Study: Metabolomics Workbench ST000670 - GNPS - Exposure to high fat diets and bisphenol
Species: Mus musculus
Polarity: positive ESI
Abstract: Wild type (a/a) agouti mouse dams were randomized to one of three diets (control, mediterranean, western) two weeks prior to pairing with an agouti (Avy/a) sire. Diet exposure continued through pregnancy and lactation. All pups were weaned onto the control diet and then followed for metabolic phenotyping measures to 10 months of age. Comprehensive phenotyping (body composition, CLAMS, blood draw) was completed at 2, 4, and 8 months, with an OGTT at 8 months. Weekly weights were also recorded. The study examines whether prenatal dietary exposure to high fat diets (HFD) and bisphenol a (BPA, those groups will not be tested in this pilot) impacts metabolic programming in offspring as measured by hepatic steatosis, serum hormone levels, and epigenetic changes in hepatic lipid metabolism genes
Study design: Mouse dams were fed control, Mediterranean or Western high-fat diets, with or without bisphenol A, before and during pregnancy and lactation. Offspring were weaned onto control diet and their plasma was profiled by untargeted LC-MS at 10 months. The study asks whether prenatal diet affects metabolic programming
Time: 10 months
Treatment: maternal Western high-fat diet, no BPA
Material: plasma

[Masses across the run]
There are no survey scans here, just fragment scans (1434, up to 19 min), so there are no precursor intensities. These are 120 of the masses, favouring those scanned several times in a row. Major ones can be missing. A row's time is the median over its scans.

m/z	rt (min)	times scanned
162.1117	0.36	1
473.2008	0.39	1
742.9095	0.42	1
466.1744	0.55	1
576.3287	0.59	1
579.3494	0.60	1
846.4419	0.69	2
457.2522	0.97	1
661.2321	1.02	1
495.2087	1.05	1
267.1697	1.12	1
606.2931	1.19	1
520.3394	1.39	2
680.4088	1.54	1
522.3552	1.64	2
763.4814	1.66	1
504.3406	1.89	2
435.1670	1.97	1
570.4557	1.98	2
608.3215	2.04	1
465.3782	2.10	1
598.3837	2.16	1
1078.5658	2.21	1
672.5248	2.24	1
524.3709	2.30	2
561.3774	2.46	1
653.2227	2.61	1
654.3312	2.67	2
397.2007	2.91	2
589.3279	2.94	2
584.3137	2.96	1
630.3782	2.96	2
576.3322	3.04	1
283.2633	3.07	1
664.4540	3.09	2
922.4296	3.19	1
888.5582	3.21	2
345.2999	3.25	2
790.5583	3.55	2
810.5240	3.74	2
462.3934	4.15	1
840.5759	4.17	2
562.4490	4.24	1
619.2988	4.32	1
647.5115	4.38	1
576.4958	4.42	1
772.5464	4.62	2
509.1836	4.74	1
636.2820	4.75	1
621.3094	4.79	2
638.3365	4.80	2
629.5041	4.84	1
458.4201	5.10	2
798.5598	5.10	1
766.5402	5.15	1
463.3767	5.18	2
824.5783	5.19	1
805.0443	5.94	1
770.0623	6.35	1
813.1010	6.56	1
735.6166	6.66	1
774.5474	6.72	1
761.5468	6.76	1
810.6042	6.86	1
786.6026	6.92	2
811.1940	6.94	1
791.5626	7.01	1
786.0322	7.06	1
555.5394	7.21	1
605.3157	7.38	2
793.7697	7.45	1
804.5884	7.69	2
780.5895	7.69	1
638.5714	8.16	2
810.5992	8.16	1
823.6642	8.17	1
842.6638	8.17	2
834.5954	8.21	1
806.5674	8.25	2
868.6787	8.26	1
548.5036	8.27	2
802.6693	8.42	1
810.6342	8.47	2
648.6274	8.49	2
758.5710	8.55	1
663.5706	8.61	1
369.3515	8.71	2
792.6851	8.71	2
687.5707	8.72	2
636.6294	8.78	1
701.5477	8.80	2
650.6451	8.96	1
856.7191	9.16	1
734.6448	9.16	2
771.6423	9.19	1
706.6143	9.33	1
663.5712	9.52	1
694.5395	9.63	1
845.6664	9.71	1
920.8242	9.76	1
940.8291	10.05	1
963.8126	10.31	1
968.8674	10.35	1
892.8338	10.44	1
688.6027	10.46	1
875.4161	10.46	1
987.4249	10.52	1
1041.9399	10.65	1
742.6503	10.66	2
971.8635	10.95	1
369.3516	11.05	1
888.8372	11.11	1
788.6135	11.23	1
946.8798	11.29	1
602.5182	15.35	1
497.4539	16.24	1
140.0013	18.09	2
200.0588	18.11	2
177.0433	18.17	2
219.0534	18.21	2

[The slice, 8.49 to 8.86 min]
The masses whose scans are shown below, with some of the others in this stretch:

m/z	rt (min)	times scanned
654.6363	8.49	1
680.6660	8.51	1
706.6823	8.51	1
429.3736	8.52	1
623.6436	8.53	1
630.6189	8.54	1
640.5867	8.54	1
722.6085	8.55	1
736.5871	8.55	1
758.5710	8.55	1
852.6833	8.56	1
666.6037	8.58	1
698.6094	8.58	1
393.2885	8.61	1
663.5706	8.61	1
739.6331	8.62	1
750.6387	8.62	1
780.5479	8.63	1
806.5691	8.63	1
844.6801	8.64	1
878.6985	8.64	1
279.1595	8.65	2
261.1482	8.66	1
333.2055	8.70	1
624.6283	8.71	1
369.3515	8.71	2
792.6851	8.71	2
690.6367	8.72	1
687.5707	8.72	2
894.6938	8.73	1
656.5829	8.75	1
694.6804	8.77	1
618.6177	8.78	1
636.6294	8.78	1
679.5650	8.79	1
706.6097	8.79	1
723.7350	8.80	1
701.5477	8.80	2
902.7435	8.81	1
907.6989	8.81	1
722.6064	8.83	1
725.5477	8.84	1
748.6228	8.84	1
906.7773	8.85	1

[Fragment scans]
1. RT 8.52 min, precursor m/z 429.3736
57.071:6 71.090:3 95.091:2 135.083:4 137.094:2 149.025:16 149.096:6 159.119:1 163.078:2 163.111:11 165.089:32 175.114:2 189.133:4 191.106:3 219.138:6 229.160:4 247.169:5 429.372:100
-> The ion is C29H49O2+.

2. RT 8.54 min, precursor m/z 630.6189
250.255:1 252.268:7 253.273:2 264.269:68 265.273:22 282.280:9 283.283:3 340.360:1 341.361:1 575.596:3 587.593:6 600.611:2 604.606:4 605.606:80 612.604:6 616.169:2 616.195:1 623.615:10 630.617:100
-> The ion is C42H80NO2+. A better scan would help confirm this.

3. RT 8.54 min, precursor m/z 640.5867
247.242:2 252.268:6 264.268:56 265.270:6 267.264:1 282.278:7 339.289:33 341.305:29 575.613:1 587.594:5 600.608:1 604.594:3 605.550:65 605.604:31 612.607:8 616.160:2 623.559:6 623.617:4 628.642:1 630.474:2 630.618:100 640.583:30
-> The ion is C39H78NO5+. (p = 1.00).
Fragment ions: 252.268 C17H34N+; 264.268 C18H34N+; 282.278 C18H36NO+; 339.289 C21H39O3+; 341.305 C21H41O3+; 605.550 C39H73O4+ (loss of H2O + NH3); 623.559 C39H75O5+ (loss of NH3); 640.583 C39H78NO5+ precursor

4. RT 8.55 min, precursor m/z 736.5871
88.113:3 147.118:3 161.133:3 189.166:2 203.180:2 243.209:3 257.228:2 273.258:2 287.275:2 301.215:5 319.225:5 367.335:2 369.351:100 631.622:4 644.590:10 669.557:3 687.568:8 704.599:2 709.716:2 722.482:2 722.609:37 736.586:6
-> Tentatively the lipid CE 20:5;O3 (C47H74O5, [M+NH4]+). (p = 0.68).
Fragment ions: 301.215 C20H29O2+; 319.225 C20H31O3+; 369.351 C27H45+; 644.590 C46H76O+•; 736.586 C47H78NO5+ precursor

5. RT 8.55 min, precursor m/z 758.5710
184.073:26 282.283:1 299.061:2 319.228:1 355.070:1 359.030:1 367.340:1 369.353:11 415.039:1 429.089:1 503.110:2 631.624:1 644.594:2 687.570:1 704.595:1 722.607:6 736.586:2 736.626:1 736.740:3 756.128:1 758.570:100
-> [M+H]+ of PC 34:2, C42H80NO8P (rule-based lipid annotation). Only the total of carbons and double bonds is known.
Fragment ions: 369.353 C27H45+; 687.570 C40H80O6P+ (loss of C2HNO2); 758.570 C42H81NO8P+ precursor

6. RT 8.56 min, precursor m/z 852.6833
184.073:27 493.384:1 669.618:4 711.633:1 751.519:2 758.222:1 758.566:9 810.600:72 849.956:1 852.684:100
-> Ion formula probably C50H95NO7P+. A better scan would help confirm this.

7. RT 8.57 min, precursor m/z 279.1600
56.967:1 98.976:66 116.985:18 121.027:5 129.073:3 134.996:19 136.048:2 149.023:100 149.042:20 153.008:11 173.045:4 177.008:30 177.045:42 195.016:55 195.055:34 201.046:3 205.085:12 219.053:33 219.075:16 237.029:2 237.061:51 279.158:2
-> Likely formula C16H22O4 ([M+H]+, ion C16H23O4+). Much of the strong signal is not assigned to this ion.

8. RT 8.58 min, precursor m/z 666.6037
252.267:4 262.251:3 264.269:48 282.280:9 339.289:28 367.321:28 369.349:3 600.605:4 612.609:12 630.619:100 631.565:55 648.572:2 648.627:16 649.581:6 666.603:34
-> The ion is C41H80NO5+. (p = 0.99).
Fragment ions: 264.269 C18H34N+; 282.280 C18H36NO+; 339.289 C21H39O3+; 367.321 C23H43O3+; 631.565 C41H75O4+ (loss of H2O + NH3); 649.581 C41H77O5+ (loss of NH3); 666.603 C41H80NO5+ precursor

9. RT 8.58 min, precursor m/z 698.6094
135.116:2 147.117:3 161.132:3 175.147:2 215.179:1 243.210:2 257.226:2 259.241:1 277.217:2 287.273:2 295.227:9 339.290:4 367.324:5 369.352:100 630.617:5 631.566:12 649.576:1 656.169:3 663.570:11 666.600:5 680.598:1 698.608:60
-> Likely formula C45H76O4 ([M+NH4]+, ion C45H80NO4+). (p = 0.97).
Fragment ions: 295.227 C18H31O3+; 369.352 C27H45+; 631.566 C41H75O4+ (loss of C4H5N); 663.570 C45H75O3+ (loss of H2O + NH3); 698.608 C45H80NO4+ precursor

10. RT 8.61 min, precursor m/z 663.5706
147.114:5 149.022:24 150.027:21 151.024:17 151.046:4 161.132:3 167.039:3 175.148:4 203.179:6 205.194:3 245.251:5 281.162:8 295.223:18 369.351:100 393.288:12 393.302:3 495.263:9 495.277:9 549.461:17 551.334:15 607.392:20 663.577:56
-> Ion formula probably C45H75O3+.

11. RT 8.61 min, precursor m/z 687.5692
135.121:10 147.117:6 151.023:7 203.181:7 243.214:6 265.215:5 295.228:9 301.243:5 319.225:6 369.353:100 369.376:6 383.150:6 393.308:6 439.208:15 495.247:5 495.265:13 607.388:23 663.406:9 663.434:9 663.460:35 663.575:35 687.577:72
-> Ion formula probably C47H75O3+. A better scan would help confirm this.

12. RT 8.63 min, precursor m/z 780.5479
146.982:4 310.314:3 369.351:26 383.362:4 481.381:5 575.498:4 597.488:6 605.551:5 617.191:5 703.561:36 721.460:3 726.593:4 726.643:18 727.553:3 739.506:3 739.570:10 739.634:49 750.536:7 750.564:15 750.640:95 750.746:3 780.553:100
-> Comes out with scan 5, and together they fit one molecule, C42H80NO8P, as [M+H]+ there and [M+Na]+ here. Going by this scan only: Ion formula probably C44H79NO8P+. A better scan would help confirm this. Much of the strong signal is not assigned to this ion.

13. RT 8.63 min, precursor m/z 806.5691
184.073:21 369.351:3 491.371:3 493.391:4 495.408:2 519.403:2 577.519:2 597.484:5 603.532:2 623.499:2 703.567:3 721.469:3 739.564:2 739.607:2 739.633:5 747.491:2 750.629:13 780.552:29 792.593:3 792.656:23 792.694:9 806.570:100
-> Likely formula C46H80NO8P ([M+H]+, ion C46H81NO8P+). (p = 0.74).
Fragment ions: 369.351 C27H45+; 491.371 C30H51O5+; 493.391 C30H53O5+; 519.403 C32H55O5+; 577.519 C37H69O4+; 603.532 C39H71O4+; 721.469 C40H68NO8P+•; 739.564 C43H80O7P+ (loss of C3HNO); 780.552 C44H79NO8P+ (loss of C2H2); 806.570 C46H81NO8P+ precursor

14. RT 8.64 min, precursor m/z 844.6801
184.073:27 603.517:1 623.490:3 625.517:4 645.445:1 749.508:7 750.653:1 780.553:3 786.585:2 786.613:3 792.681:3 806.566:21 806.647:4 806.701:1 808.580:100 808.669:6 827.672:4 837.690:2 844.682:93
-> Ion formula probably C48H95NO8P+. Much of the strong signal is not assigned to this ion.

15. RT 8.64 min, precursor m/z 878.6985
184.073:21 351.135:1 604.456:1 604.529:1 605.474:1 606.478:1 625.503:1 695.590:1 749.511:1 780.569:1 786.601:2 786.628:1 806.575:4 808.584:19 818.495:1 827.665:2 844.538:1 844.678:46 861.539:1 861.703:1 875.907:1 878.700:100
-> Likely the lipid PC O-44:5 (C52H96NO7P, [M+H]+). A better scan would help confirm this. (p = 0.76).
Fragment ions: 844.678 C52H93O6P+•; 878.700 C52H97NO7P+ precursor

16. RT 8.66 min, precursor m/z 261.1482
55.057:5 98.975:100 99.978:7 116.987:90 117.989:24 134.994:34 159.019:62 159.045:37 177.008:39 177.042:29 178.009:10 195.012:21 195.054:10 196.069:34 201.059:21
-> The ion is C16H21O3+. This ion alone may not settle the call. Much of the strong signal is not assigned to this ion.

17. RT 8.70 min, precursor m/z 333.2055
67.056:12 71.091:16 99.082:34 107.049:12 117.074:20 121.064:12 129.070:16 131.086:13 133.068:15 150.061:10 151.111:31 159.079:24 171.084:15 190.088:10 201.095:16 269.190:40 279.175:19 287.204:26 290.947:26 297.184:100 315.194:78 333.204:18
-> Ion formula probably C20H29O4+. This spectrum alone may not be enough to confirm it.

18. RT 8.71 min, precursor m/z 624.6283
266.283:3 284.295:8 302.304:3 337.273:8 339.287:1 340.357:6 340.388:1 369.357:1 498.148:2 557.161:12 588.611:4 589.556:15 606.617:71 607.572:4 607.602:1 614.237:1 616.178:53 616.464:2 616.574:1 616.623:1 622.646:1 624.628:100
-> Likely formula C40H81NO3 ([M+H]+, ion C40H82NO3+).

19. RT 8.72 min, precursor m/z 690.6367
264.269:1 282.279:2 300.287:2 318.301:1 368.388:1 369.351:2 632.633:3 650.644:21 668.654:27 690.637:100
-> Reads as inorganic or metal-containing ion. (p = 0.80)

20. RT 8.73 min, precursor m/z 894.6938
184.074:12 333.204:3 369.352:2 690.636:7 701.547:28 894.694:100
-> Lipid PC 44:4 (C52H96NO8P, [M+H]+); chains and positions are not fixed. (p = 0.93).
Fragment ions: 369.352 C27H45+; 701.547 C40H78O7P+ (loss of C12H19NO); 894.694 C52H97NO8P+ precursor

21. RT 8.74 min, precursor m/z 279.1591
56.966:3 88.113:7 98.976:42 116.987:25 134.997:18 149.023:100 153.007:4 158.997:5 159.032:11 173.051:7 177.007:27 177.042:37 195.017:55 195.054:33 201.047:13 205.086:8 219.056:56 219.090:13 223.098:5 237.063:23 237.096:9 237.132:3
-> Likely formula C16H22O4 ([M+H]+, ion C16H23O4+). Much of the strong signal is not assigned to this ion.

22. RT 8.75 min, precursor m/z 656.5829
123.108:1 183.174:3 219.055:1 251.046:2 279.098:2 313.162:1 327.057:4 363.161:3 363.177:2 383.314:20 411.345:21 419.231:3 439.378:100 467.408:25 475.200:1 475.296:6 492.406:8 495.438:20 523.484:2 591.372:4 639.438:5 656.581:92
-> Level 3: TG 36:0 | C39H74O6 | [M+NH4]+.
Fragment ions: 383.314 C23H43O4+; 439.378 C27H51O4+; 467.408 C29H55O4+ (loss of C10H23NO2); 656.581 C39H78NO6+ precursor

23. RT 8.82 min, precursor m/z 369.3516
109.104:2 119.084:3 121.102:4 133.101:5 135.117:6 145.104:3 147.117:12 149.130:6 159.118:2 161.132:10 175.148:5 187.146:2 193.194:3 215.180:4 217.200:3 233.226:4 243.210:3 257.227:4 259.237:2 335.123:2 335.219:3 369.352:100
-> The ion is C27H45+. Possibly formed in the source. (p = 1.00).
Fragment ions: 121.102 C9H13+; 133.101 C10H13+; 135.117 C10H15+; 147.117 C11H15+; 159.118 C12H15+; 161.132 C12H17+; 175.148 C13H19+ (loss of C14H26); 215.180 C16H23+ (loss of C11H22); 233.226 C17H29+ (loss of C10H16); 243.210 C18H27+ (loss of C9H18); 257.227 C19H29+ (loss of C8H16); 369.352 C27H45+ precursor

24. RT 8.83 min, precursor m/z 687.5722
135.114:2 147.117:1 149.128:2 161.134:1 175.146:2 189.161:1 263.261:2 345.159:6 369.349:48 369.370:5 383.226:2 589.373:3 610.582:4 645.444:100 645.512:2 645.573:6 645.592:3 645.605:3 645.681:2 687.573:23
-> Ion formula probably C47H75O3+. A better scan would help confirm this. Much of the strong signal is not assigned to this ion.

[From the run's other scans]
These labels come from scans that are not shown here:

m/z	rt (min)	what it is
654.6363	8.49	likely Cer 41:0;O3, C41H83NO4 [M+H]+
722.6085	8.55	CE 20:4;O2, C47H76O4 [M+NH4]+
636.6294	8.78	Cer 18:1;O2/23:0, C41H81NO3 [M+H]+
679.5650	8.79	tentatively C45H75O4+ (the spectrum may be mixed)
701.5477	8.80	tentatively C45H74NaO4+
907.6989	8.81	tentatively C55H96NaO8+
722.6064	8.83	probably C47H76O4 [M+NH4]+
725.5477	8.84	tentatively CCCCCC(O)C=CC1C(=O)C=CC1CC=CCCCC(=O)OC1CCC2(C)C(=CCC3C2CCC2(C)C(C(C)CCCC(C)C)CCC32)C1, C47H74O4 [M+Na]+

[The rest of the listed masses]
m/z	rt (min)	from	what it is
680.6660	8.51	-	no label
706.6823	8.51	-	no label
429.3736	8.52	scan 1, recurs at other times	probably C29H49O2+ (perhaps background, or a peak's tail)
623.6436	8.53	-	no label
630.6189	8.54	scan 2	probably C42H80NO2+
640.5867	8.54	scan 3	C39H78NO5+
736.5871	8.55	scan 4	tentatively CE 20:5;O3, C47H74O5 [M+NH4]+
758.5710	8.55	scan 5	PC 34:2, C42H80NO8P [M+H]+
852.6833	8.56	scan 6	tentatively C50H95NO7P+
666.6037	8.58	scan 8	C41H80NO5+
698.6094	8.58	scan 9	probably C45H76O4 [M+NH4]+
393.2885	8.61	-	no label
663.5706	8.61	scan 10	tentatively C45H75O3+
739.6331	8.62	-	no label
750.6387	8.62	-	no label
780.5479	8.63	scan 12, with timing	tentatively C44H79NO8P+ (the spectrum may be mixed), though it may just be [M+Na]+ of the molecule that gives 758.5710 (PC 34:2)
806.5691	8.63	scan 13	probably C46H80NO8P [M+H]+
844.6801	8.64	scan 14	tentatively C48H95NO8P+ (the spectrum may be mixed)
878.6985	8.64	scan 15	likely PC O-44:5, C52H96NO7P [M+H]+
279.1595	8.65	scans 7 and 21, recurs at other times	probably C16H22O4 [M+H]+ (the spectrum may be mixed) (perhaps background, or a peak's tail)
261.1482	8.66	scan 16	probably C16H21O3+ (the spectrum may be mixed)
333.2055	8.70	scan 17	tentatively C20H29O4+
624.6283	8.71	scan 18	probably C40H81NO3 [M+H]+
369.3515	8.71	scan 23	C27H45+
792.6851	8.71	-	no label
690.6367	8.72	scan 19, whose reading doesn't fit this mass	no label
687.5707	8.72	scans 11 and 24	tentatively C47H75O3+
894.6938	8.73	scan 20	PC 44:4, C52H96NO8P [M+H]+
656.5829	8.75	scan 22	TG 36:0, C39H74O6 [M+NH4]+
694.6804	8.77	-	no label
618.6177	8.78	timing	probably [M+H-H2O]+ of the molecule that gives 636.6294 (Cer 18:1;O2/23:0)
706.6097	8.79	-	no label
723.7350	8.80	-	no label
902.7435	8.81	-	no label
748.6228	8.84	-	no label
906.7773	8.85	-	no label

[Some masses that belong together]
- At 8.78 min, 2 masses probably come from one molecule, Cer 18:1;O2/23:0 (C41H81NO3): 636.6294 [M+H]+ and 618.6177 [M+H-H2O]+.